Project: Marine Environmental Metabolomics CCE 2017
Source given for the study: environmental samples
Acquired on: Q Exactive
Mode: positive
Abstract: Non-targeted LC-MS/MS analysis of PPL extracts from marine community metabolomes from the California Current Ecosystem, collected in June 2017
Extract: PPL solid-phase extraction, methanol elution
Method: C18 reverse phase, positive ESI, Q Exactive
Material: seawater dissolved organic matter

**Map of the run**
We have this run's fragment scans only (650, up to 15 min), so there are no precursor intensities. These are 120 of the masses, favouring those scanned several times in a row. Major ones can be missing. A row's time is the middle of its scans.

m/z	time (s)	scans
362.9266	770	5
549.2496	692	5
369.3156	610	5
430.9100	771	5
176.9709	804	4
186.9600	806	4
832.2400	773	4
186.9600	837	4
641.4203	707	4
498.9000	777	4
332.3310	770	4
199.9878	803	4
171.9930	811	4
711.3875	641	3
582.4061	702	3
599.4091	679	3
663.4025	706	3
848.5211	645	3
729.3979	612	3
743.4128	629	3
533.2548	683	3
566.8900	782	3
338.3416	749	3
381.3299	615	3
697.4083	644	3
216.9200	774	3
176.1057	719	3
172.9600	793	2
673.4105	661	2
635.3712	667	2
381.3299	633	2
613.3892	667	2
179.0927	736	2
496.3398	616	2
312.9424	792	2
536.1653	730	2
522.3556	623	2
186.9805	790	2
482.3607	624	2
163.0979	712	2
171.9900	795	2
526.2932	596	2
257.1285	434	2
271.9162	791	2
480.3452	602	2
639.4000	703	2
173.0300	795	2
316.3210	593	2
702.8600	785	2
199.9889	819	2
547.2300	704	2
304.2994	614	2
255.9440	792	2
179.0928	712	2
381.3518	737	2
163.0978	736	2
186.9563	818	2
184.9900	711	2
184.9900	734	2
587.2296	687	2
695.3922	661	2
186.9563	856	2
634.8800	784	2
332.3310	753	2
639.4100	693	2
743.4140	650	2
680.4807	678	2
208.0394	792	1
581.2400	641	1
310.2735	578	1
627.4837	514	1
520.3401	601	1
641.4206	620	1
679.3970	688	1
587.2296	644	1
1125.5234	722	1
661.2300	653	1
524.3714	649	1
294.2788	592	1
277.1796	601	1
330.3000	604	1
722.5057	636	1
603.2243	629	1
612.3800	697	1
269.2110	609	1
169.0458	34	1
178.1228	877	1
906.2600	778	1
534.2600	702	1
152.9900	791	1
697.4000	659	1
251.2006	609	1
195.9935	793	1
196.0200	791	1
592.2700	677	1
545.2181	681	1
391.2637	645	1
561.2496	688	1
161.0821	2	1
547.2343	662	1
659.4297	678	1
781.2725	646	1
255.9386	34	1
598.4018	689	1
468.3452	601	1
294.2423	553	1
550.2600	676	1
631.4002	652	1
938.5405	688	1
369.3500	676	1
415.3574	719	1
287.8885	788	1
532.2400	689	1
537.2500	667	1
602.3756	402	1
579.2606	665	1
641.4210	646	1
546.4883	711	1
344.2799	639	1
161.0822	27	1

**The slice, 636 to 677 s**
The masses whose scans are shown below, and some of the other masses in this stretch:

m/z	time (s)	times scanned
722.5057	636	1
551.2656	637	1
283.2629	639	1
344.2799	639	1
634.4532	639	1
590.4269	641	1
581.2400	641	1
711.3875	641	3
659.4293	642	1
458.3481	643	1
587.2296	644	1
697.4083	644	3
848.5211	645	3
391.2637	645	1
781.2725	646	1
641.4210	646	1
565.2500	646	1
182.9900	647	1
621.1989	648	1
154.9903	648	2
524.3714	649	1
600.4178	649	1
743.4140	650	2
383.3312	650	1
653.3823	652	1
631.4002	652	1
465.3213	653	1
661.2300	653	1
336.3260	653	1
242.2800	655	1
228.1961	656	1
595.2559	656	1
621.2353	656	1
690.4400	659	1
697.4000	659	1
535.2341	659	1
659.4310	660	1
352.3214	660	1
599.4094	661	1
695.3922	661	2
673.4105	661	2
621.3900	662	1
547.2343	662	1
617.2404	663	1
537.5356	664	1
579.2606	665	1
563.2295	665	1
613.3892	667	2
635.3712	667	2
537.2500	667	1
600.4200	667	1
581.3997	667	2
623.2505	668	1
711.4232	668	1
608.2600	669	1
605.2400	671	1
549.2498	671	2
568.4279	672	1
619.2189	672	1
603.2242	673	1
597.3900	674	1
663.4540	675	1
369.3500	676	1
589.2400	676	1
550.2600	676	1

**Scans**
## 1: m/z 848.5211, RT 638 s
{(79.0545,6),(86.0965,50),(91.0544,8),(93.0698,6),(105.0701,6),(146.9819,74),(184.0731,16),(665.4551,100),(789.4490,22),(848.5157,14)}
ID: Neutral losses: C3H9N to 789.4490. Likely formula C48H76NO8P ([M+Na]+, ion C48H76NNaO8P+). Confidence 0.95.

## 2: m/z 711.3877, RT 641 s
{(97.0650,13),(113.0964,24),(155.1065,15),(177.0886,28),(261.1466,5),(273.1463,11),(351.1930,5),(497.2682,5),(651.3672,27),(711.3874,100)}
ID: Neutral losses: C2H4O2 to 651.3672. Small ions: 155.1065 C9H15O2+, 113.0964 C7H13O+, 97.0650 C6H9O+. Formula: undetermined. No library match.

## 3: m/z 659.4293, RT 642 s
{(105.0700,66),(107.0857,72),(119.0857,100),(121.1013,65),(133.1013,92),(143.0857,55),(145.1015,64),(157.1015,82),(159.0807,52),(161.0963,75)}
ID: [M+H]+ of C42H58O6. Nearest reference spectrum Fucoxanthin, CC(=O)OC1CC(C)(C)C(=C=CC(C)=CC=CC(C)=CC=CC=C(C)C=CC=C(C)C(=O)CC23OC2(C)CC(O)CC3(C)C)C(C)(O)C1; the fit is partial, so an isomer is as likely.

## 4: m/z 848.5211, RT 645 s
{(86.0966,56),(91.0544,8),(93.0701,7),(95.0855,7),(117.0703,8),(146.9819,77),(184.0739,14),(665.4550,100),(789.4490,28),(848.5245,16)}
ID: Neutral losses: C3H9N to 789.4490. Likely formula C48H76NO8P ([M+Na]+, ion C48H76NNaO8P+). Confidence 0.95.

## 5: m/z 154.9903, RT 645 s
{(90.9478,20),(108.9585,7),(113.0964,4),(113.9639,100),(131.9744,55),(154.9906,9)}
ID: Reads as inorganic or metal-containing ion. Confidence 0.80.

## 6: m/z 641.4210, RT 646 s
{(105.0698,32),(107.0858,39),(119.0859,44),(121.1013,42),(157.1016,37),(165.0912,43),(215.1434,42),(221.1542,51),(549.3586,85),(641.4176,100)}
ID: Comes out with scan 3, and the two masses fit one molecule, C42H58O6, as [M+H]+ there and [M+H-H2O]+ here. The ion is then C42H57O5+.
Possible structures for C42H58O6 [M+H-H2O]+ (probability): Fucoxanthin, CC(=O)OC1CC(C)(C)C(=C=CC(C)=CC=CC(C)=CC=CC=C(C)C=CC=C(C)C(=O)CC23OC2(C)CC(O)CC3(C)C)C(C)(O)C1 23%; other 77%

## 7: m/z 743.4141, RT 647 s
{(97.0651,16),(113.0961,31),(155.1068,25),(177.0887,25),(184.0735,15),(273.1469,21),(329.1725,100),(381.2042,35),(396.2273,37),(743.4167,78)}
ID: Small ions: 155.1068 C9H15O2+, 113.0961 C7H13O+, 97.0651 C6H9O+. Formula: undetermined. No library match.

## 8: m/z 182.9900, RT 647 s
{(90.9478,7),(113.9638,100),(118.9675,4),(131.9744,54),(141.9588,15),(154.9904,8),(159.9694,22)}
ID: Reads as inorganic or metal-containing ion. Confidence 0.80.

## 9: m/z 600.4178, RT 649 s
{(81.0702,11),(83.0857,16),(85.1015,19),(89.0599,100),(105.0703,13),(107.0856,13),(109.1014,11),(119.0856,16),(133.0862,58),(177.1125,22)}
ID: Small ions: 133.0862 C6H13O3+, 119.0856 C9H11+, 89.0599 C4H9O2+, 85.1015 C6H13+, 83.0857 C6H11+. Commonly read as 133.0862 (polyethylene glycol unit), 89.0599 (polyethylene glycol unit), though other structures fit. Formula: undetermined. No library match.

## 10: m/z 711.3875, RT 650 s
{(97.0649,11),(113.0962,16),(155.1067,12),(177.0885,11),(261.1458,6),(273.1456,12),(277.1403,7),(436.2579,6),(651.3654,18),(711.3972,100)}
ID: Neutral losses: C2H4O2 to 651.3654. Small ions: 155.1067 C9H15O2+, 113.0962 C7H13O+, 97.0649 C6H9O+. Ranked ion formulas (unconfirmed): C42H56NaO8+ 0.11. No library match.

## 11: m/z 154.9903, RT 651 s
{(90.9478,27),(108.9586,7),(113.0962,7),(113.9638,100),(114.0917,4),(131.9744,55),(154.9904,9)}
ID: Reads as iron adduct ion (FeC4H7N2O+). Confidence 0.92.

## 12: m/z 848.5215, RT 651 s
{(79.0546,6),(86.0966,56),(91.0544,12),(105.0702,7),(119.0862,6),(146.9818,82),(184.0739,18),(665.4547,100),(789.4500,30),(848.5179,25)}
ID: Neutral losses: C3H9N to 789.4500. Likely formula C48H76NO8P ([M+Na]+, ion C48H76NNaO8P+). Confidence 0.94.

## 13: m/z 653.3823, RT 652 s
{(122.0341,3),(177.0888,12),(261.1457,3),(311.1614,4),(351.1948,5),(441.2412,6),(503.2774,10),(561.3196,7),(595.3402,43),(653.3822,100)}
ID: Ranked ion formulas (unconfirmed): C40H54NaO6+ 0.22. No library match.

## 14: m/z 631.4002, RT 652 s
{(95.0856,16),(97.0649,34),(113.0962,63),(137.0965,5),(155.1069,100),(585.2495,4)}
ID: Small ions: 155.1069 C9H15O2+, 113.0962 C7H13O+, 97.0649 C6H9O+, 95.0856 C7H11+. Ranked ion formulas (unconfirmed): C40H55O6+ 0.74. If right, neutral C40H54O6, [M+H]+. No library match.

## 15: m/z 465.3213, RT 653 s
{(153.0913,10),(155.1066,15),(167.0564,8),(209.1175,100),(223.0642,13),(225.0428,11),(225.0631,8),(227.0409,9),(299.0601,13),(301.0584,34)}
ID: Ion formula probably C27H45O6+. Confidence 0.79.

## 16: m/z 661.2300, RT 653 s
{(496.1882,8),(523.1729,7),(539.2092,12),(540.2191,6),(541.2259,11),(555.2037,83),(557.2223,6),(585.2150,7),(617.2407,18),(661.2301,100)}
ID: Neutral losses: CO2 to 617.2407. Ion formula probably C37H33N4O8+. Confidence 0.54.

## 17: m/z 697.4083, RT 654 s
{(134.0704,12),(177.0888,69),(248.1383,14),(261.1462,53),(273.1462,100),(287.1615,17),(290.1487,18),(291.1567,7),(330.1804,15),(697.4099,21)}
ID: Ranked ion formulas (unconfirmed): C42H58NaO7+ 0.12. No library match.

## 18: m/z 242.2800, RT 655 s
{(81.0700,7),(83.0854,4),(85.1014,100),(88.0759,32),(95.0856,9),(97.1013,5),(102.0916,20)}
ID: Formula: undetermined. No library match.

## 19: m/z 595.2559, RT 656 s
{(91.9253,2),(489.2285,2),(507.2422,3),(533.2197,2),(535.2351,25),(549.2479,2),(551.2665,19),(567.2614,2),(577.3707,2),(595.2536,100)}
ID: Neutral losses: CO2 to 551.2665, C2H4O2 to 535.2351. Ion formula probably C34H35N4O6+. Confidence 0.55.
Possible structures for C34H34N4O6 [M+H]+ (probability): C=Cc1c2[nH]c(c1C)C=C1NC(=C3c4[nH]c(c(C)c4C(=O)C3C(=O)O)C=c3[nH]c(c(C=O)c3CC)=C2)C(CCC(=O)O)C1C 10%; other 90%

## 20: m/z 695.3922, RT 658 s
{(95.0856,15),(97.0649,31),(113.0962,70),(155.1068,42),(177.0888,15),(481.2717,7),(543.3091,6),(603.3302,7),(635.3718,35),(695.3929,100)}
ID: Neutral losses: C2H4O2 to 635.3718. Likely formula C42H56O7 ([M+Na]+, ion C42H56NaO7+). Confidence 0.82.

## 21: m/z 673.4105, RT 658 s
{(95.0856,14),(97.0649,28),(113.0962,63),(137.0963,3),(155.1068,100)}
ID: Elutes with scan 20, and together they fit one molecule, C42H56O7, as [M+Na]+ there and [M+H]+ here. So this ion is probably C42H57O7+.

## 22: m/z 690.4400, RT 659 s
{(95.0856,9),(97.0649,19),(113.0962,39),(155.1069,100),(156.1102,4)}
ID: Likely formula C42H56O7 ([M+NH4]+, ion C42H60NO7+). This ion alone may not settle the call. Confidence 0.71.

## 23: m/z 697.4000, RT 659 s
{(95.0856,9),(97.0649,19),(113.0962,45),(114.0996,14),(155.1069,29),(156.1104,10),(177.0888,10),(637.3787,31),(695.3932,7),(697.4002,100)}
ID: Neutral losses: C2H4O2 to 637.3787. Ion formula probably C42H56NaO7+. The selected precursor is its M+2 isotope peak. Confidence 0.52.

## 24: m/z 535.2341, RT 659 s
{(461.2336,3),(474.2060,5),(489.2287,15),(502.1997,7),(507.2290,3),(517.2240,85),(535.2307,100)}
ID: Neutral losses: H2O to 517.2240, CH2O2 to 489.2287. Ranked ion formulas (unconfirmed): C32H31N4O4+ 0.63. If right, neutral C32H30N4O4, [M+H]+. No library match.

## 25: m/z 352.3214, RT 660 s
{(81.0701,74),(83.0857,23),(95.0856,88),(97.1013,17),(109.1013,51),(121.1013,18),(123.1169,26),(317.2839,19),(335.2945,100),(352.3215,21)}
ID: Neutral losses: NH3 to 335.2945, H2O + NH3 to 317.2839. Tentatively the lipid FA 22:3 (C22H38O2, [M+NH4]+). Confidence 0.55.

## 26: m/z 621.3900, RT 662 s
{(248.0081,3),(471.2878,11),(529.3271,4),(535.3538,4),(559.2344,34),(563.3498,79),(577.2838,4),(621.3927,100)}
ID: Likely formula C40H54O4 ([M+Na]+, ion C40H54NaO4+). This ion alone may not settle the call. Confidence 0.73.

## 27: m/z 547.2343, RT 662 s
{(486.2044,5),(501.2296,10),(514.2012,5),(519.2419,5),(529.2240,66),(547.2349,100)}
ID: Neutral losses: H2O to 529.2240, CH2O2 to 501.2296. Likely formula C33H30N4O4 ([M+H]+, ion C33H31N4O4+). Confidence 0.73.
Possible structures for C33H30N4O4 [M+H]+ (probability): C=CC1=C(C)c2cc3[nH]c(cc4nc5c6c7[nH]c(cc1n2)c(C)c7C(=O)OC6(O)C(=O)CCC5C4C)c(C)c3C=C (in silico) 11%; other 89%

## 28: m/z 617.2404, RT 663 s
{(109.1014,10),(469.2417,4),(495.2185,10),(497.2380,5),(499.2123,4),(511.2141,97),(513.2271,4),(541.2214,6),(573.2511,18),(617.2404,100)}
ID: Neutral losses: CO2 to 573.2511. Ion formula probably C36H33N4O6+. Confidence 0.64.

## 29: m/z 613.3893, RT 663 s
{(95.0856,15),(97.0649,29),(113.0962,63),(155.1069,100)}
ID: Ion formula probably C40H53O5+. Confidence 0.81.

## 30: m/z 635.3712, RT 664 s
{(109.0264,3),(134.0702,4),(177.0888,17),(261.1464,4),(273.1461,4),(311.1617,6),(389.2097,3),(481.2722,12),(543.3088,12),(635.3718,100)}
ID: Likely formula C40H52O5 ([M+Na]+, ion C40H52NaO5+). This ion alone may not settle the call. Confidence 0.75.

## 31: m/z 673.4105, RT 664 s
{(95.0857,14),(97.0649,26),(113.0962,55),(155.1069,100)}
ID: Comes out with scan 20, and the two masses fit one molecule, C42H56O7, as [M+Na]+ there and [M+H]+ here. That would make the ion C42H57O7+.

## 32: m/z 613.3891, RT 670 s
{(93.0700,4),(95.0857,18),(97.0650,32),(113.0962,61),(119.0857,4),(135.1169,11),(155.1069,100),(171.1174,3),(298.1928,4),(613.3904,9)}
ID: Appears at about the same time as scan 30, and together they fit one molecule, C40H52O5, as [M+Na]+ there and [M+H]+ here. The ion is then C40H53O5+.

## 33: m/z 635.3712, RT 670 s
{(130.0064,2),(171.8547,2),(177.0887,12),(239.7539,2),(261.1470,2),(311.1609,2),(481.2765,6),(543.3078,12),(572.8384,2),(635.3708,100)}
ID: Likely formula C40H52O5 ([M+Na]+, ion C40H52NaO5+). This ion alone may not settle the call. Confidence 0.75.

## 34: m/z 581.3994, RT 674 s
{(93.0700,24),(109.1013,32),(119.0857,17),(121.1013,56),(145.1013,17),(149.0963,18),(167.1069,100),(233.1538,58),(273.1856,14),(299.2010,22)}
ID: Ion formula probably C40H53O3+. Confidence 0.68.

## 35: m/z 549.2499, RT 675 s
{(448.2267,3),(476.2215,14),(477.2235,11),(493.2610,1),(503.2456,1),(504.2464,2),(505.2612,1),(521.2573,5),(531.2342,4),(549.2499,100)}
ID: Likely formula C33H32N4O4 ([M+H]+, ion C33H33N4O4+). Confidence 0.86. Class: Tetrapyrroles and derivatives. A better scan would help confirm this.
Possible structures for C33H32N4O4 [M+H]+ (probability): CCC1=C(C)C2=NC1=CC1=NC3=C4C5=NC(=CC6=NC(=C2)C(CC)=C6C)C(C)C5CCC(=O)C4(O)OC(=O)C3=C1C (in silico) 12%; other 88%

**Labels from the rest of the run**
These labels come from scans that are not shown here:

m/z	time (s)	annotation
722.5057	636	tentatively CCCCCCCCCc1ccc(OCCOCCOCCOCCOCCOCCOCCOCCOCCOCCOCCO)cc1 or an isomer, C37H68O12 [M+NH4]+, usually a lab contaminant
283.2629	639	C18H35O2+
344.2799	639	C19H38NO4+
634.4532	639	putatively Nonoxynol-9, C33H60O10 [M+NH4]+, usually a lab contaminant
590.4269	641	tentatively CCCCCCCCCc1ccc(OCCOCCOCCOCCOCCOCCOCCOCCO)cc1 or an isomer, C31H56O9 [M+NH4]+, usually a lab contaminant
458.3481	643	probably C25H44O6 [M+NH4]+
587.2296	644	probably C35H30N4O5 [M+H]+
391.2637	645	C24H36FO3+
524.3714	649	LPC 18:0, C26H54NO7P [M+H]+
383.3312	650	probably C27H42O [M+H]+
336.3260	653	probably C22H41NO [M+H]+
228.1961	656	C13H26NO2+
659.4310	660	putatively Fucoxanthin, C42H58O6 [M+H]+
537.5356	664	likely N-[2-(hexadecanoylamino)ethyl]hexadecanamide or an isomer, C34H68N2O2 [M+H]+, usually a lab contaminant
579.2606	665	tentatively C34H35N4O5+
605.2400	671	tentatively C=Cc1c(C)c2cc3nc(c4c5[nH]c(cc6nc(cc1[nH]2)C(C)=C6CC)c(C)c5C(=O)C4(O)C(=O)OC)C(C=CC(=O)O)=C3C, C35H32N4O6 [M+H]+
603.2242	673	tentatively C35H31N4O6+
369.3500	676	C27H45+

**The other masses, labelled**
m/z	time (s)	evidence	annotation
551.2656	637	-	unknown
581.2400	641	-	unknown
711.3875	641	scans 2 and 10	unknown
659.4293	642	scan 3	tentatively Fucoxanthin or an isomer, C42H58O6 [M+H]+
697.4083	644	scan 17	unknown
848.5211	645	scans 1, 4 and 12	probably C48H76NO8P [M+Na]+
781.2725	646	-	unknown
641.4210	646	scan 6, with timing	probably [M+H-H2O]+ of the molecule that gives 659.4293 (tentatively Fucoxanthin or an isomer)
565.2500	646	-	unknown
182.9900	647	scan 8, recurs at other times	probably an inorganic or metal-containing ion (perhaps background, or a peak's tail)
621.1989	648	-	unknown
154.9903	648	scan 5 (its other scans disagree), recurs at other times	probably an inorganic or metal-containing ion (perhaps background, or a peak's tail)
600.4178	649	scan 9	unknown
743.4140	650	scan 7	unknown
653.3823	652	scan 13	unknown
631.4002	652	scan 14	unknown
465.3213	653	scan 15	tentatively C27H45O6+
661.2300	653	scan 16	tentatively C37H33N4O8+
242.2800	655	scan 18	unknown
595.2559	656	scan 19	tentatively C34H35N4O6+
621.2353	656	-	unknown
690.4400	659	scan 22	probably C42H56O7 [M+NH4]+
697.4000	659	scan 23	perhaps an isotope peak of C42H56NaO7+
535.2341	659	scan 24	unknown
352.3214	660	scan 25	tentatively FA 22:3, C22H38O2 [M+NH4]+
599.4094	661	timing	probably [M+H]+ of the molecule that gives 621.3900 (C40H54O4)
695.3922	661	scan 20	probably C42H56O7 [M+Na]+
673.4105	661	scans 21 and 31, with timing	probably [M+H]+ of the molecule that gives 695.3922 (C42H56O7)
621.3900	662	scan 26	probably C40H54O4 [M+Na]+
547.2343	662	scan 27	probably C33H30N4O4 [M+H]+
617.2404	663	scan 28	tentatively C36H33N4O6+
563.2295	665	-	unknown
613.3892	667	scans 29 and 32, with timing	probably [M+H]+ of the molecule that gives 635.3712 (C40H52O5)
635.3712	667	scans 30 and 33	probably C40H52O5 [M+Na]+
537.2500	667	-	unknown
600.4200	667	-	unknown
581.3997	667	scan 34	tentatively C40H53O3+
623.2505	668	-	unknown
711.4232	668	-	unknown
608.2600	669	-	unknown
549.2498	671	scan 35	probably C33H32N4O4 [M+H]+
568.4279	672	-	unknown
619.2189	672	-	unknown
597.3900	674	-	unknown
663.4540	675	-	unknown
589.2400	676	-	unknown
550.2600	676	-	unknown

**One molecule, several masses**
- At 642 s, 2 masses probably come from one molecule, tentatively Fucoxanthin or an isomer (C42H58O6): 659.4293 [M+H]+ and 641.4210 [M+H-H2O]+.
- At 661 s, 2 masses probably come from one molecule, C42H56O7: 695.3922 [M+Na]+ and 673.4105 [M+H]+.
- At 662 s, 2 masses probably come from one molecule, C40H54O4: 621.3900 [M+Na]+ and 599.4094 [M+H]+.
- At 667 s, 2 masses probably come from one molecule, C40H52O5: 635.3712 [M+Na]+ and 613.3892 [M+H]+.